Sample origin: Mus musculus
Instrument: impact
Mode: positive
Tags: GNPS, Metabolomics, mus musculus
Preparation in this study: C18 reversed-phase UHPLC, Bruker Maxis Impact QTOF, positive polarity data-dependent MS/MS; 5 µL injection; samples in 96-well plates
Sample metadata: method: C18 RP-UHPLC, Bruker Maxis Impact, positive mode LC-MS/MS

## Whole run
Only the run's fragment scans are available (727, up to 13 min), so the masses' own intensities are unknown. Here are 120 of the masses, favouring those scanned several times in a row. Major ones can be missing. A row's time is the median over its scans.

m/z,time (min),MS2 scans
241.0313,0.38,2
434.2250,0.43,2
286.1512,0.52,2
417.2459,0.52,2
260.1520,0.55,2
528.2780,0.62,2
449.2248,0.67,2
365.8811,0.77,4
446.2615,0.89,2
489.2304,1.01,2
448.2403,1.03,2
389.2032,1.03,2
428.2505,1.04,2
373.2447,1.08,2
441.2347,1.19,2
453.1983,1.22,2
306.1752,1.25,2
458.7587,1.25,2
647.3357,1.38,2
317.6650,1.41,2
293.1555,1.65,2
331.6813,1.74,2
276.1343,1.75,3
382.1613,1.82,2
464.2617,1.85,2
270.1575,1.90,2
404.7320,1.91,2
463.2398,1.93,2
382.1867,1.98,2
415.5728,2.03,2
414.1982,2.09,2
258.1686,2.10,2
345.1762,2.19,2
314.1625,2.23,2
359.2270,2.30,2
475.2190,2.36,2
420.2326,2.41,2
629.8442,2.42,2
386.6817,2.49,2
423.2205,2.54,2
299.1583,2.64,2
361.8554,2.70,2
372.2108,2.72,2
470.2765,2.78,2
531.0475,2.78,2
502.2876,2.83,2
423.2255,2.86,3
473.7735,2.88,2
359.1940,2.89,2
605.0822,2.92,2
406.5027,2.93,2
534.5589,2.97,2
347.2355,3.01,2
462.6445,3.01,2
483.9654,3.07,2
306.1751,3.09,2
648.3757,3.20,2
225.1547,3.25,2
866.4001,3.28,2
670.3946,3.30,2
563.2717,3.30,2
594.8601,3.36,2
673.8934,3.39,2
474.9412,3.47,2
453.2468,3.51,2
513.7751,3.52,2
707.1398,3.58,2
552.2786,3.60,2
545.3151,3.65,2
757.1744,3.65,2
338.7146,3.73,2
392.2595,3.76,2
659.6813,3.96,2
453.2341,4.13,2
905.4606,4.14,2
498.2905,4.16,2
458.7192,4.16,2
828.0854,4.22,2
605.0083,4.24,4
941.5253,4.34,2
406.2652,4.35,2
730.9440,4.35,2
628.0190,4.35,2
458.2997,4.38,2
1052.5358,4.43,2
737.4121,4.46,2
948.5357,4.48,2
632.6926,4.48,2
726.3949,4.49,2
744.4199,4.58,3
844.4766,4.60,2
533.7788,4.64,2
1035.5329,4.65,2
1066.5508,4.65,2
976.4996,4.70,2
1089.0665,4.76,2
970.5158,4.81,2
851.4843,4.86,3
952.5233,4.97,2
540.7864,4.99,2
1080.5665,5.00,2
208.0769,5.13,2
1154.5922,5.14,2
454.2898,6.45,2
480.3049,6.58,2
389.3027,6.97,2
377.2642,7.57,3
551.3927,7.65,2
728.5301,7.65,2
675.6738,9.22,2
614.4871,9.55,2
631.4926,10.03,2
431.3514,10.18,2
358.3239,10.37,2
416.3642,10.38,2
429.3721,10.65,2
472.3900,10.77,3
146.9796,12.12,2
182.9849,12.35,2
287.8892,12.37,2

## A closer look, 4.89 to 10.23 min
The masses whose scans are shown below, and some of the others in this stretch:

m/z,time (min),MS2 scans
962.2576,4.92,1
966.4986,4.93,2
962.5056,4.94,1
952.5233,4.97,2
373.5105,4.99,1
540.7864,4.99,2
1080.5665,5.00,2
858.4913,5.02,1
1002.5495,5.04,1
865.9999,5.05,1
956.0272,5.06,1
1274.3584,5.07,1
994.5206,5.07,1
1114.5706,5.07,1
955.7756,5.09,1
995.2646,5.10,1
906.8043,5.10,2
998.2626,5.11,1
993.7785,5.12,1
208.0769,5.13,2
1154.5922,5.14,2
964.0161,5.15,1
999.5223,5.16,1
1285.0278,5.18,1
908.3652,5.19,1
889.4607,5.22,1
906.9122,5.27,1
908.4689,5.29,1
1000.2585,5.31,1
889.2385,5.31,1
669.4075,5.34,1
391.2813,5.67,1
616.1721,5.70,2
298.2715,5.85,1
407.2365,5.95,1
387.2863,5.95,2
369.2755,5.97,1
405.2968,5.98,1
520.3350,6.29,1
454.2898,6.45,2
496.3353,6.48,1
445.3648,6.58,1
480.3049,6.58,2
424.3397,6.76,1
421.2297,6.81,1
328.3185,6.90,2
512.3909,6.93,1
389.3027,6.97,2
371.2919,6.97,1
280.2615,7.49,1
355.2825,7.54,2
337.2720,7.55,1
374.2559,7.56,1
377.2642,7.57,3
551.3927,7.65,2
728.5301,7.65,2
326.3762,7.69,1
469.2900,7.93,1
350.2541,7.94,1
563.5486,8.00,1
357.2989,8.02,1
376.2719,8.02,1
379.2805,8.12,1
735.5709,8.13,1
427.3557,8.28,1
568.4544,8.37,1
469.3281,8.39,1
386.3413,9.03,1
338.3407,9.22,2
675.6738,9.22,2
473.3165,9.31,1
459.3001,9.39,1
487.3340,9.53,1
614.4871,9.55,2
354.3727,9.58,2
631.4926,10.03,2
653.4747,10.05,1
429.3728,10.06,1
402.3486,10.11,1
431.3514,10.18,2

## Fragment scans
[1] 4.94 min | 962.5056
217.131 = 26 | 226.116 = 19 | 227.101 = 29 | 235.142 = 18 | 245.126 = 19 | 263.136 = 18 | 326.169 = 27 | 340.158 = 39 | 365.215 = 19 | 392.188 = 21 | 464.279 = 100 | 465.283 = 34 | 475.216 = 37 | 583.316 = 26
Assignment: No confident formula. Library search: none.

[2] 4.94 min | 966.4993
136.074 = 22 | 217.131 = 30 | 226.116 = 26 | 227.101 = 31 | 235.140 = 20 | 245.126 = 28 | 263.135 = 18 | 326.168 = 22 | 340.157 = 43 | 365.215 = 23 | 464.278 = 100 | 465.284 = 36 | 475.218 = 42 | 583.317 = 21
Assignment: No confident formula. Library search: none.

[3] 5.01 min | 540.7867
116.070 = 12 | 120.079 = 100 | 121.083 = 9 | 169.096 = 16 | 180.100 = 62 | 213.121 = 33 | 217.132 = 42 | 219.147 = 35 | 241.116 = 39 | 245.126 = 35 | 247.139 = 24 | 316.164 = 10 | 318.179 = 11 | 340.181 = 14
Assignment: Fragments with one fitting formula: 116.070 C5H10NO2+. No confident formula. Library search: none.

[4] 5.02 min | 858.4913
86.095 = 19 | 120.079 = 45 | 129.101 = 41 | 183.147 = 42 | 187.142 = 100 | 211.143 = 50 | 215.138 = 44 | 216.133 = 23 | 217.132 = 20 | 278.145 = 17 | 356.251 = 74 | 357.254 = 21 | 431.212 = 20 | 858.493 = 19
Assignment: Fragments with one fitting formula: 86.095 C5H12N+. Often a marker: 86.095 (leucine or isoleucine immonium); isomers are possible. No confident formula. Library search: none.

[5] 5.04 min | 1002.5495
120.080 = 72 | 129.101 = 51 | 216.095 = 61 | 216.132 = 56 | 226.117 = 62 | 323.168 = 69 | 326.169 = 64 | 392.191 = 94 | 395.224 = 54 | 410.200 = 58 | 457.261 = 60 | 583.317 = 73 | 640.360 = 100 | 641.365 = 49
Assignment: No confident formula. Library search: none.

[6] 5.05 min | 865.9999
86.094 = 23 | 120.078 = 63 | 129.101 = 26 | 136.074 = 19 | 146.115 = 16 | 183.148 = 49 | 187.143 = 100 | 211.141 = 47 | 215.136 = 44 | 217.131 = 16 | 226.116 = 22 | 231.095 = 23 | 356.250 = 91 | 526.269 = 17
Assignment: Fragments with one fitting formula: 86.094 C5H12N+. Often a marker: 86.094 (leucine or isoleucine immonium); isomers are possible. No confident formula. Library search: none.

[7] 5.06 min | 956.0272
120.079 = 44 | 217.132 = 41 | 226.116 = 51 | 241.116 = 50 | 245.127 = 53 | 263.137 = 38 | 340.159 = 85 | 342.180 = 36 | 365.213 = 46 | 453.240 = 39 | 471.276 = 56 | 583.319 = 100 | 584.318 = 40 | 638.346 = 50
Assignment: No confident formula. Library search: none.

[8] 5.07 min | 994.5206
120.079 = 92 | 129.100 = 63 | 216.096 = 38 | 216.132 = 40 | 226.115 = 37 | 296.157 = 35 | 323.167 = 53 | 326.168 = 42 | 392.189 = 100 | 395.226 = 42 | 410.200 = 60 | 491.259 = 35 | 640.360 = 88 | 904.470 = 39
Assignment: No confident formula. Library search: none.

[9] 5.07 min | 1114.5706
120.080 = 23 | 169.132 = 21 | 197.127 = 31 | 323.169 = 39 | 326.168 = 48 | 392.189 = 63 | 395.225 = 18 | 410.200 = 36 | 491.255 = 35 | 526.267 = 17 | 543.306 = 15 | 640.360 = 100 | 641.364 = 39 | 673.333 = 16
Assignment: No confident formula. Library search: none.

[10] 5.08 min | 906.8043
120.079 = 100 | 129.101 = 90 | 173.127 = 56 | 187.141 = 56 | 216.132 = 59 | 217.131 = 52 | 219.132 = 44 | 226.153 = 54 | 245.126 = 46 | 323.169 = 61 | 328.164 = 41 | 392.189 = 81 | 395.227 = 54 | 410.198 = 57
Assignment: No confident formula. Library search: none.

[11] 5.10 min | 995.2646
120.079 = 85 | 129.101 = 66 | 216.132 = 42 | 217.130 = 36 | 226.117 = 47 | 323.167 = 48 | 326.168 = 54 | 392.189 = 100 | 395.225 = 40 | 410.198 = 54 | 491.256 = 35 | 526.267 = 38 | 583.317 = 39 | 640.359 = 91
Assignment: No confident formula. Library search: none.

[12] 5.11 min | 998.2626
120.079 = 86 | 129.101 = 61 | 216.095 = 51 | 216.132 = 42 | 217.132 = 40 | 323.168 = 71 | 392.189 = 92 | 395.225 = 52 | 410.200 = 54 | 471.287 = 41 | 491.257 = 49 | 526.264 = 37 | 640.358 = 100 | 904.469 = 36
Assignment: No confident formula. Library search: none.

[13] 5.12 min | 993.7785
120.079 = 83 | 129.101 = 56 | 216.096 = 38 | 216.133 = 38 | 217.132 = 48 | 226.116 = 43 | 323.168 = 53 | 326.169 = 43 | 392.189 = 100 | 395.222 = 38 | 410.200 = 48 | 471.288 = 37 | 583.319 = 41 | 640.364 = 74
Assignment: No confident formula. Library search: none.

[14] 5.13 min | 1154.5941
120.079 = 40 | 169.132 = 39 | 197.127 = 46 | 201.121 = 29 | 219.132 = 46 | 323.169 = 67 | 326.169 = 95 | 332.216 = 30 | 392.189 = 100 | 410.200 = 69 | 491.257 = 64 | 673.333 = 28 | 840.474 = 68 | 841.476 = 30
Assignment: No confident formula. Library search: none.

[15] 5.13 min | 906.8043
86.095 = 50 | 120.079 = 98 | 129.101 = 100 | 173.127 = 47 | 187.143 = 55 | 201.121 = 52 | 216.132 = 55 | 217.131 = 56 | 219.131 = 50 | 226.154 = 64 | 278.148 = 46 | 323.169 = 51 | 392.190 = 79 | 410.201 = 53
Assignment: Fragments with one fitting formula: 86.095 C5H12N+. Often a marker: 86.095 (leucine or isoleucine immonium); isomers are possible. No confident formula. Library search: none.

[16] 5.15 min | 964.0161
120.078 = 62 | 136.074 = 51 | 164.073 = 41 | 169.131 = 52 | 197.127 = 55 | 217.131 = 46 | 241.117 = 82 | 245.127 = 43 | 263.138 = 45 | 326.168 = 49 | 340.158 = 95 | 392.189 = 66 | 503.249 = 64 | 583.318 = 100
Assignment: No confident formula. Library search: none.

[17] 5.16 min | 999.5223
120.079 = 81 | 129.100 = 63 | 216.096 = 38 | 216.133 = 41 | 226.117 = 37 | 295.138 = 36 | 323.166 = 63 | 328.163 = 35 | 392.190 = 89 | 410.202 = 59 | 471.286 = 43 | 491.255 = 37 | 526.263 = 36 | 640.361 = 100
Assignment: No confident formula. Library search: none.

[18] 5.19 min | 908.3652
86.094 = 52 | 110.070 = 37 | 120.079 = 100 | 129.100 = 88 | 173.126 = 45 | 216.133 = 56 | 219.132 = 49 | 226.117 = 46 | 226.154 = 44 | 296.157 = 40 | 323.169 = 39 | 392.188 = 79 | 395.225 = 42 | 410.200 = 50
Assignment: Fragments with one fitting formula: 86.094 C5H12N+. Often a marker: 86.094 (leucine or isoleucine immonium); isomers are possible. No confident formula. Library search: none.

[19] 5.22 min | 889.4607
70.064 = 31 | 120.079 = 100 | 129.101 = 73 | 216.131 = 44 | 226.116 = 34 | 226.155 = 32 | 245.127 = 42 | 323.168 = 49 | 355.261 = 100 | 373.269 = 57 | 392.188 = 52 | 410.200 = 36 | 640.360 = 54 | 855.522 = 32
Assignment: Fragments with one fitting formula: 70.064 C4H8N+. Often a marker: 70.064 (proline immonium); isomers are possible. No confident formula. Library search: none.

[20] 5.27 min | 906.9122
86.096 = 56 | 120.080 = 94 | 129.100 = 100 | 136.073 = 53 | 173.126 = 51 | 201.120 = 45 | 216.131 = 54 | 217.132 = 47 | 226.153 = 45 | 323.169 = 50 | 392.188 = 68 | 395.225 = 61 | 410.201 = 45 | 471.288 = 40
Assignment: Fragments with one fitting formula: 86.096 C5H12N+. Often a marker: 86.096 (leucine or isoleucine immonium); isomers are possible. No confident formula. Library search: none.

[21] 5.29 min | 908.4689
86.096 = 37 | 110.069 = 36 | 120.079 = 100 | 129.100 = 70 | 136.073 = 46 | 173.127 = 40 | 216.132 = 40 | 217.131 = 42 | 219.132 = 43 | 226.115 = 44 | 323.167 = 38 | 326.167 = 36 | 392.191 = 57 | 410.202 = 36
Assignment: Fragments with one fitting formula: 86.096 C5H12N+. Often a marker: 86.096 (leucine or isoleucine immonium); isomers are possible. No confident formula. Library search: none.

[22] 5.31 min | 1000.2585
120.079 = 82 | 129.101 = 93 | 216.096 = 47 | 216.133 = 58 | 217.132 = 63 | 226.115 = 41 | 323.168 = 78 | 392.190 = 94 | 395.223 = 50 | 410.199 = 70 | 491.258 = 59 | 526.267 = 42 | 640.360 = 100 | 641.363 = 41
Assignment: No confident formula. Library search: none.

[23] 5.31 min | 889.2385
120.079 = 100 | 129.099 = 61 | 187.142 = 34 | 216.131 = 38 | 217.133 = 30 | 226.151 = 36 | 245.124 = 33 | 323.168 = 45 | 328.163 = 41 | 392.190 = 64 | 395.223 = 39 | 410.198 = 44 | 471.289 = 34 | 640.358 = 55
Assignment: No confident formula. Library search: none.

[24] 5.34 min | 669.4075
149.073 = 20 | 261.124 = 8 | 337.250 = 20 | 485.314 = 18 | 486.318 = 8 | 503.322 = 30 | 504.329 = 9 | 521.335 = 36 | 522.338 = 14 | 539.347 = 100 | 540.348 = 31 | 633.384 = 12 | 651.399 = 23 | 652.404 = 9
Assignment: Losses from the precursor: H2O to 651.399, 2 H2O to 633.384. Ion C35H61N2O8S+, likely [M+H]+ of C35H60N2O8S; structure open. Estimated probability 0.86.
Structure candidates for C35H60N2O8S [M+H]+, most likely first:
  CC(CCC(=O)SCCNC(=O)CCNC(=O)C(O)C(C)(C)CO)C1CCC2C3C(O)CC4CC(O)CCC4(C)C3CC(O)C12C (in silico): 0.17
  other: 0.83

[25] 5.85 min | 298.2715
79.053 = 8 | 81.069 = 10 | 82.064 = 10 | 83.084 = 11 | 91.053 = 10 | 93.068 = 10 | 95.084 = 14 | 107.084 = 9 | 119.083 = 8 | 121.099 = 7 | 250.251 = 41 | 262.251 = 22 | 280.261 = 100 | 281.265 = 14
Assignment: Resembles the [M+H]+ spectrum of SPB 17:1;O2 (m/z 286.2741); the precursor differs by +C. That gives C18H35NO2 ([M+H]+). The scaffold is a hypothesis.

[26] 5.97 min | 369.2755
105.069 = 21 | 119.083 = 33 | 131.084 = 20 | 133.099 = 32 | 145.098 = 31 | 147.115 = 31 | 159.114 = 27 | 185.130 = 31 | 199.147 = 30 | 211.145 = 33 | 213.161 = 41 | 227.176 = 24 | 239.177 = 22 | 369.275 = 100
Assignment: The ion is C25H37O2+. Estimated probability 1.00.

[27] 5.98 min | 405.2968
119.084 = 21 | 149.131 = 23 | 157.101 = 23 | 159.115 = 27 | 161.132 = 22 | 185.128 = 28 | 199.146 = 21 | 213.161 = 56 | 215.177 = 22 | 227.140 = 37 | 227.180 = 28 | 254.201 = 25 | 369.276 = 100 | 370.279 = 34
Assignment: The ion is C25H41O4+. Estimated probability 1.00. Likely class: Steroids and steroid derivatives.

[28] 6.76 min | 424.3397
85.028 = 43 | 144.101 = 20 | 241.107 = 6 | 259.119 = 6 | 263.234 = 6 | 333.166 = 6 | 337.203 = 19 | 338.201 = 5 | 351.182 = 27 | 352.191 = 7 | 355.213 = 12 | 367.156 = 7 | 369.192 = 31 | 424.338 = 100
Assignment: Ion formula probably C25H46NO4+.

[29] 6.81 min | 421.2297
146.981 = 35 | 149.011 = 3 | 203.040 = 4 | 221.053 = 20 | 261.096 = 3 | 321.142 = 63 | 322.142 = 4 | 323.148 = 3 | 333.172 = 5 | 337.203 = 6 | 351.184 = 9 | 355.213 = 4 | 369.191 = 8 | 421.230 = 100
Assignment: [M+Na]+ of C18H39O7P: Tri(butoxyethyl)phosphate, CCCCOCCOP(=O)(OCCOCCCC)OCCOCCCC, or an isomer much like it. Estimated probability 1.00. Likely class: Organic phosphoric acids and derivatives.
Structure candidates for C18H39O7P [M+Na]+, most likely first:
  Tri(butoxyethyl)phosphate, CCCCOCCOP(=O)(OCCOCCCC)OCCOCCCC: 0.52
  other: 0.48

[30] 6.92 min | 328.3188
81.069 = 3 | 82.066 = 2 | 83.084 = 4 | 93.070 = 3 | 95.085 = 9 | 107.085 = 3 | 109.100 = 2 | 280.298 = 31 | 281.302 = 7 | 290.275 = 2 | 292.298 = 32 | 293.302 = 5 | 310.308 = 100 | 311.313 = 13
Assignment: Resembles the [M+H]+ spectrum of SPB 18:1;O2 (m/z 300.2897); the precursor differs by +C2H4. Likely C20H41NO2, observed as [M+H]+. The scaffold is a hypothesis.

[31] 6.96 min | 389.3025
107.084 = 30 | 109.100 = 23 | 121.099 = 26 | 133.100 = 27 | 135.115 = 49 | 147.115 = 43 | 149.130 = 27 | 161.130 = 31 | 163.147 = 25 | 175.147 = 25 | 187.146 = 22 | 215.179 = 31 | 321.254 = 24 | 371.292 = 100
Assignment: The ion is C25H41O3+. Estimated probability 1.00.
Structure candidates for C25H42O4 [M+H-H2O]+, most likely first:
  Methyl Deoxycholate, COC(=O)CCC(C)C1CCC2C3CCC4CC(O)CCC4(C)C3CC(O)C12C: 0.23
  COC1CCC2(C)C(CCC3C2CC(O)C2(C)C(C(C)CCC(=O)O)CCC32)C1: 0.03
  other: 0.74

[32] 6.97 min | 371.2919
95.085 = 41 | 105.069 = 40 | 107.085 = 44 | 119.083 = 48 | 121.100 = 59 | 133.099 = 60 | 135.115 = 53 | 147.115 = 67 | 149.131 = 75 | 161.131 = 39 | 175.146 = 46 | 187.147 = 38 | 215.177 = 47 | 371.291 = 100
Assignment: The ion is C25H39O2+. Estimated probability 1.00.

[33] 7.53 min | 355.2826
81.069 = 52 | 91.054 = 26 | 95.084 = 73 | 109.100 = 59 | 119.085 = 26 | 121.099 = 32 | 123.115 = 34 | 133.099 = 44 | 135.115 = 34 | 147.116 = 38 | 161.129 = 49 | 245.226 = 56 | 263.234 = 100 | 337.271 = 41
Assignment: Losses from the precursor: H2O to 337.271. Ion C21H39O4+, likely [M+H]+ of C21H38O4; structure open. Estimated probability 0.94.

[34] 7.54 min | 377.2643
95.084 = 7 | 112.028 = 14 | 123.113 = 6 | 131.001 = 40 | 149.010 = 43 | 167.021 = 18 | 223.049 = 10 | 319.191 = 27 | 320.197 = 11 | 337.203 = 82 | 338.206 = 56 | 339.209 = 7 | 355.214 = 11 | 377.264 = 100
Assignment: Elutes with scan 33, and together they fit one molecule, C21H38O4, as [M+H]+ there and [M+Na]+ here. The ion is then C21H38NaO4+.

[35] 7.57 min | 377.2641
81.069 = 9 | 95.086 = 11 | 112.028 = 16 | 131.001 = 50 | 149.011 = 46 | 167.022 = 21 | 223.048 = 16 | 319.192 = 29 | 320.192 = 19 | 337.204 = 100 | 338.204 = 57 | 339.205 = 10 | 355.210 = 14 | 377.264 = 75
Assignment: Elutes with scan 33, and the two masses fit one molecule, C21H38O4, as [M+H]+ there and [M+Na]+ here. That would make the ion C21H38NaO4+.

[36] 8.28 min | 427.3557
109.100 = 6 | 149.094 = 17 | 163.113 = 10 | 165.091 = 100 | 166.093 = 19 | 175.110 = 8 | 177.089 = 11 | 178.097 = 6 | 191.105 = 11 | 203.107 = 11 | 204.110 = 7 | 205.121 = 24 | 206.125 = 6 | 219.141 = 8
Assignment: The ion is C29H47O2+. Estimated probability 0.94.
Structure candidates for C29H46O2 [M+H]+, most likely first:
  CC(C)=CCCC(C)=CCCC(C)CCCC1(C)CCc2c(C)c(O)c(C)c(C)c2O1: 0.48
  other: 0.52

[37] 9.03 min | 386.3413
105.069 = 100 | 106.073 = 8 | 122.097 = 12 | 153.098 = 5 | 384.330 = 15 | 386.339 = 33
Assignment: Fragments with one fitting formula: 105.069 C8H9+. Formula candidates: C26H44NO+ 0.10. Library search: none.

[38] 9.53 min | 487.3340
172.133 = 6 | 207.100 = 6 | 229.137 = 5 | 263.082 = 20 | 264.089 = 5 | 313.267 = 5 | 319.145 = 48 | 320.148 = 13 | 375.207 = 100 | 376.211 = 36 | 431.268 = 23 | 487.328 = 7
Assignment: Losses from the precursor: C4H8 to 431.268. Ion C30H48O3P+, likely [M+H]+ of C30H47O3P; structure open. Estimated probability 0.81.
Structure candidates for C30H47O3P [M+H]+, most likely first:
  CCP(=O)(Oc1ccc(C(C)(C)C)cc1C(C)(C)C)Oc1ccc(C(C)(C)C)cc1C(C)(C)C (in silico): 0.13
  bis(2,4-ditert-butylphenyl) ethyl phosphite, CCOP(Oc1ccc(C(C)(C)C)cc1C(C)(C)C)Oc1ccc(C(C)(C)C)cc1C(C)(C)C: 0.06
  bis(2,4-ditert-butyl-6-methylphenyl) hydrogen phosphite, Cc1cc(C(C)(C)C)cc(C(C)(C)C)c1OP(O)Oc1c(C)cc(C(C)(C)C)cc1C(C)(C)C: 0.04
  other: 0.77

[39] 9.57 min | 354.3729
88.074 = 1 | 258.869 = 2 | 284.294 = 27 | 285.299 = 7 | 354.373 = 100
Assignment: Ion C23H48NO+, likely [M+H]+ of C23H47NO; structure open. Estimated probability 0.99. Likely class: Fatty Acyls.

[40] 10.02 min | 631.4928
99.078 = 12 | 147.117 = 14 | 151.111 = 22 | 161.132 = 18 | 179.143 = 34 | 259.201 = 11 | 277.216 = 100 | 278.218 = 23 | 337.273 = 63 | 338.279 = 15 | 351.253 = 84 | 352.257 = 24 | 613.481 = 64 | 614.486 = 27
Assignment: Losses from the precursor: H2O to 613.481. The ion is C39H67O6+. Estimated probability 0.96.

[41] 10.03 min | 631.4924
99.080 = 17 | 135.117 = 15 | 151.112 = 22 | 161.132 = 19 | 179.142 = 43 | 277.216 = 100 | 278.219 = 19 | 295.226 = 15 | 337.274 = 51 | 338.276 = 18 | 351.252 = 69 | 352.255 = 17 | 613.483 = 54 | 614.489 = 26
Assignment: Losses from the precursor: H2O to 613.483. Ion formula probably C39H67O6+.

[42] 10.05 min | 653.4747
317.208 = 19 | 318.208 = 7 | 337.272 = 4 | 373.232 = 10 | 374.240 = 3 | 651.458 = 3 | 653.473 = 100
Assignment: Ion formula probably C39H66NaO6+.

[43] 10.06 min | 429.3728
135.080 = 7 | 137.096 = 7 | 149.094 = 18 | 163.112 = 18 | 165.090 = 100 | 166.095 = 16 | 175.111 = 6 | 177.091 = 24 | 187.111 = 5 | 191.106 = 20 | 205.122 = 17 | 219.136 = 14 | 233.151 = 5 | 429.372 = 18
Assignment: Ion formula probably C29H49O2+. A better scan would help confirm this. Estimated probability 0.85.

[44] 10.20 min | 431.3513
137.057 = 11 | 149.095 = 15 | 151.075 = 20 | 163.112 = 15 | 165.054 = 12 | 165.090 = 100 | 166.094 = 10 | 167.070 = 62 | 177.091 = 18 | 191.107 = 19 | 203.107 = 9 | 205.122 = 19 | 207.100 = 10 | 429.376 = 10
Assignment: Formula candidates: C25H51O3S+ 0.24. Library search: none.

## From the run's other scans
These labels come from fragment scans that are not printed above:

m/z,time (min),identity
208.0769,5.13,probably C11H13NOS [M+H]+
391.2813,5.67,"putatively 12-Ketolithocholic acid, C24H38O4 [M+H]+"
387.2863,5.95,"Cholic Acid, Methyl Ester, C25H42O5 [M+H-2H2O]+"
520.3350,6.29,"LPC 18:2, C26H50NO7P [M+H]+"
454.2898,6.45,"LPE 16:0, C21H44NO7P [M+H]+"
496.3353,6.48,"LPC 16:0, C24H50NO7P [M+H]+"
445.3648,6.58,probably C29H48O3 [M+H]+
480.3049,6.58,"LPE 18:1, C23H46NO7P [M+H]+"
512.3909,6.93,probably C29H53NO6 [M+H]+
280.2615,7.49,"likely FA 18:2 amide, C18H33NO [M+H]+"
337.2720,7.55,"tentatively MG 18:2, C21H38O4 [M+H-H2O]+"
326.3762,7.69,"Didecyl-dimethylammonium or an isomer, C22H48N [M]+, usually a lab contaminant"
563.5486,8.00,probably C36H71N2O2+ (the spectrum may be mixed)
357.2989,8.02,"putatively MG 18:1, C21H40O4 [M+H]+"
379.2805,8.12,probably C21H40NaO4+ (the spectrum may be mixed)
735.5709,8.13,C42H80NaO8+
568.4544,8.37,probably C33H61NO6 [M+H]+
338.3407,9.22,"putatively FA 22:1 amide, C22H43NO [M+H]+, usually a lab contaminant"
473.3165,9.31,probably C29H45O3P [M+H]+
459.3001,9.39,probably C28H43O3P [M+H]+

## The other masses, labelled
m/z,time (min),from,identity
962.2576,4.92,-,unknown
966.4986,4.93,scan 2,unknown
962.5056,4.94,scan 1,unknown
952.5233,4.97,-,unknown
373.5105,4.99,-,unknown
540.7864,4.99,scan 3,unknown
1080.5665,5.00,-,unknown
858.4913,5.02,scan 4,unknown
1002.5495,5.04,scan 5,unknown
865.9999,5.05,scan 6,unknown
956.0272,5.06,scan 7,unknown
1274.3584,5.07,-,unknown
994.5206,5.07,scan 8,unknown
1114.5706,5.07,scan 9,unknown
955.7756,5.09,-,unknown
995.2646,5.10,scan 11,unknown
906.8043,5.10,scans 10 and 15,unknown
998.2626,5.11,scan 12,unknown
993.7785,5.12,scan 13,unknown
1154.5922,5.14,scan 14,unknown
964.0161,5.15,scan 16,unknown
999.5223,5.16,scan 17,unknown
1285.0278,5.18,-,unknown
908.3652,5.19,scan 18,unknown
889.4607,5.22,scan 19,unknown
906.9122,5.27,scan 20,unknown
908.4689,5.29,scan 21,unknown
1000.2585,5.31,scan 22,unknown
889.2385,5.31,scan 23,unknown
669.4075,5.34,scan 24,probably C35H60N2O8S [M+H]+
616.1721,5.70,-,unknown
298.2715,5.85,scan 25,probably C18H35NO2 [M+H]+
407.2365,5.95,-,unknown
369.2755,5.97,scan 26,C25H37O2+
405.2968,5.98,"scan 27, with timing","probably [M+H-H2O]+ of the molecule that gives 387.2863 (Cholic Acid, Methyl Ester)"
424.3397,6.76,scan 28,tentatively C25H46NO4+
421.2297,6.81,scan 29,"Tri(butoxyethyl)phosphate or an isomer, C18H39O7P [M+Na]+, usually a lab contaminant"
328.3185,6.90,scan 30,probably C20H41NO2 [M+H]+
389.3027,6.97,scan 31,C25H41O3+
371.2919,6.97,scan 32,C25H39O2+
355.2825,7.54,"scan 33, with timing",probably [M+H]+ of the molecule that gives 337.2720 (tentatively MG 18:2)
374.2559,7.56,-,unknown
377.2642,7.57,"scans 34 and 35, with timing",probably [M+Na]+ of the molecule that gives 337.2720 (tentatively MG 18:2)
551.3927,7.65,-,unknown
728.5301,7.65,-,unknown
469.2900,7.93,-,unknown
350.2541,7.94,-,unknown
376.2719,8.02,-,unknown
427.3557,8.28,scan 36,C29H47O2+
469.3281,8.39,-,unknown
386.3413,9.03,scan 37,unknown
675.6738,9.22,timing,"probably [2M+H]+ of the molecule that gives 338.3407 (putatively FA 22:1 amide), usually a lab contaminant"
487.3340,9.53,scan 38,probably C30H47O3P [M+H]+
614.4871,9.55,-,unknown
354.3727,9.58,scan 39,probably C23H47NO [M+H]+
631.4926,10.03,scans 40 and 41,C39H67O6+
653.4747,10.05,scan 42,tentatively C39H66NaO6+
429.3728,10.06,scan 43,tentatively C29H49O2+
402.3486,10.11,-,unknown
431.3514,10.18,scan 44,unknown

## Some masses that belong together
- At 5.95 min, 2 masses probably come from one molecule, Cholic Acid, Methyl Ester (C25H42O5): 387.2863 [M+H-2H2O]+ and 405.2968 [M+H-H2O]+.
- At 7.55 min, 3 masses probably come from one molecule, tentatively MG 18:2 (C21H38O4): 337.2720 [M+H-H2O]+, 355.2825 [M+H]+ and 377.2642 [M+Na]+.
- At 9.22 min, 2 masses probably come from one molecule, putatively FA 22:1 amide (C22H43NO), usually a lab contaminant: 338.3407 [M+H]+ and 675.6738 [2M+H]+.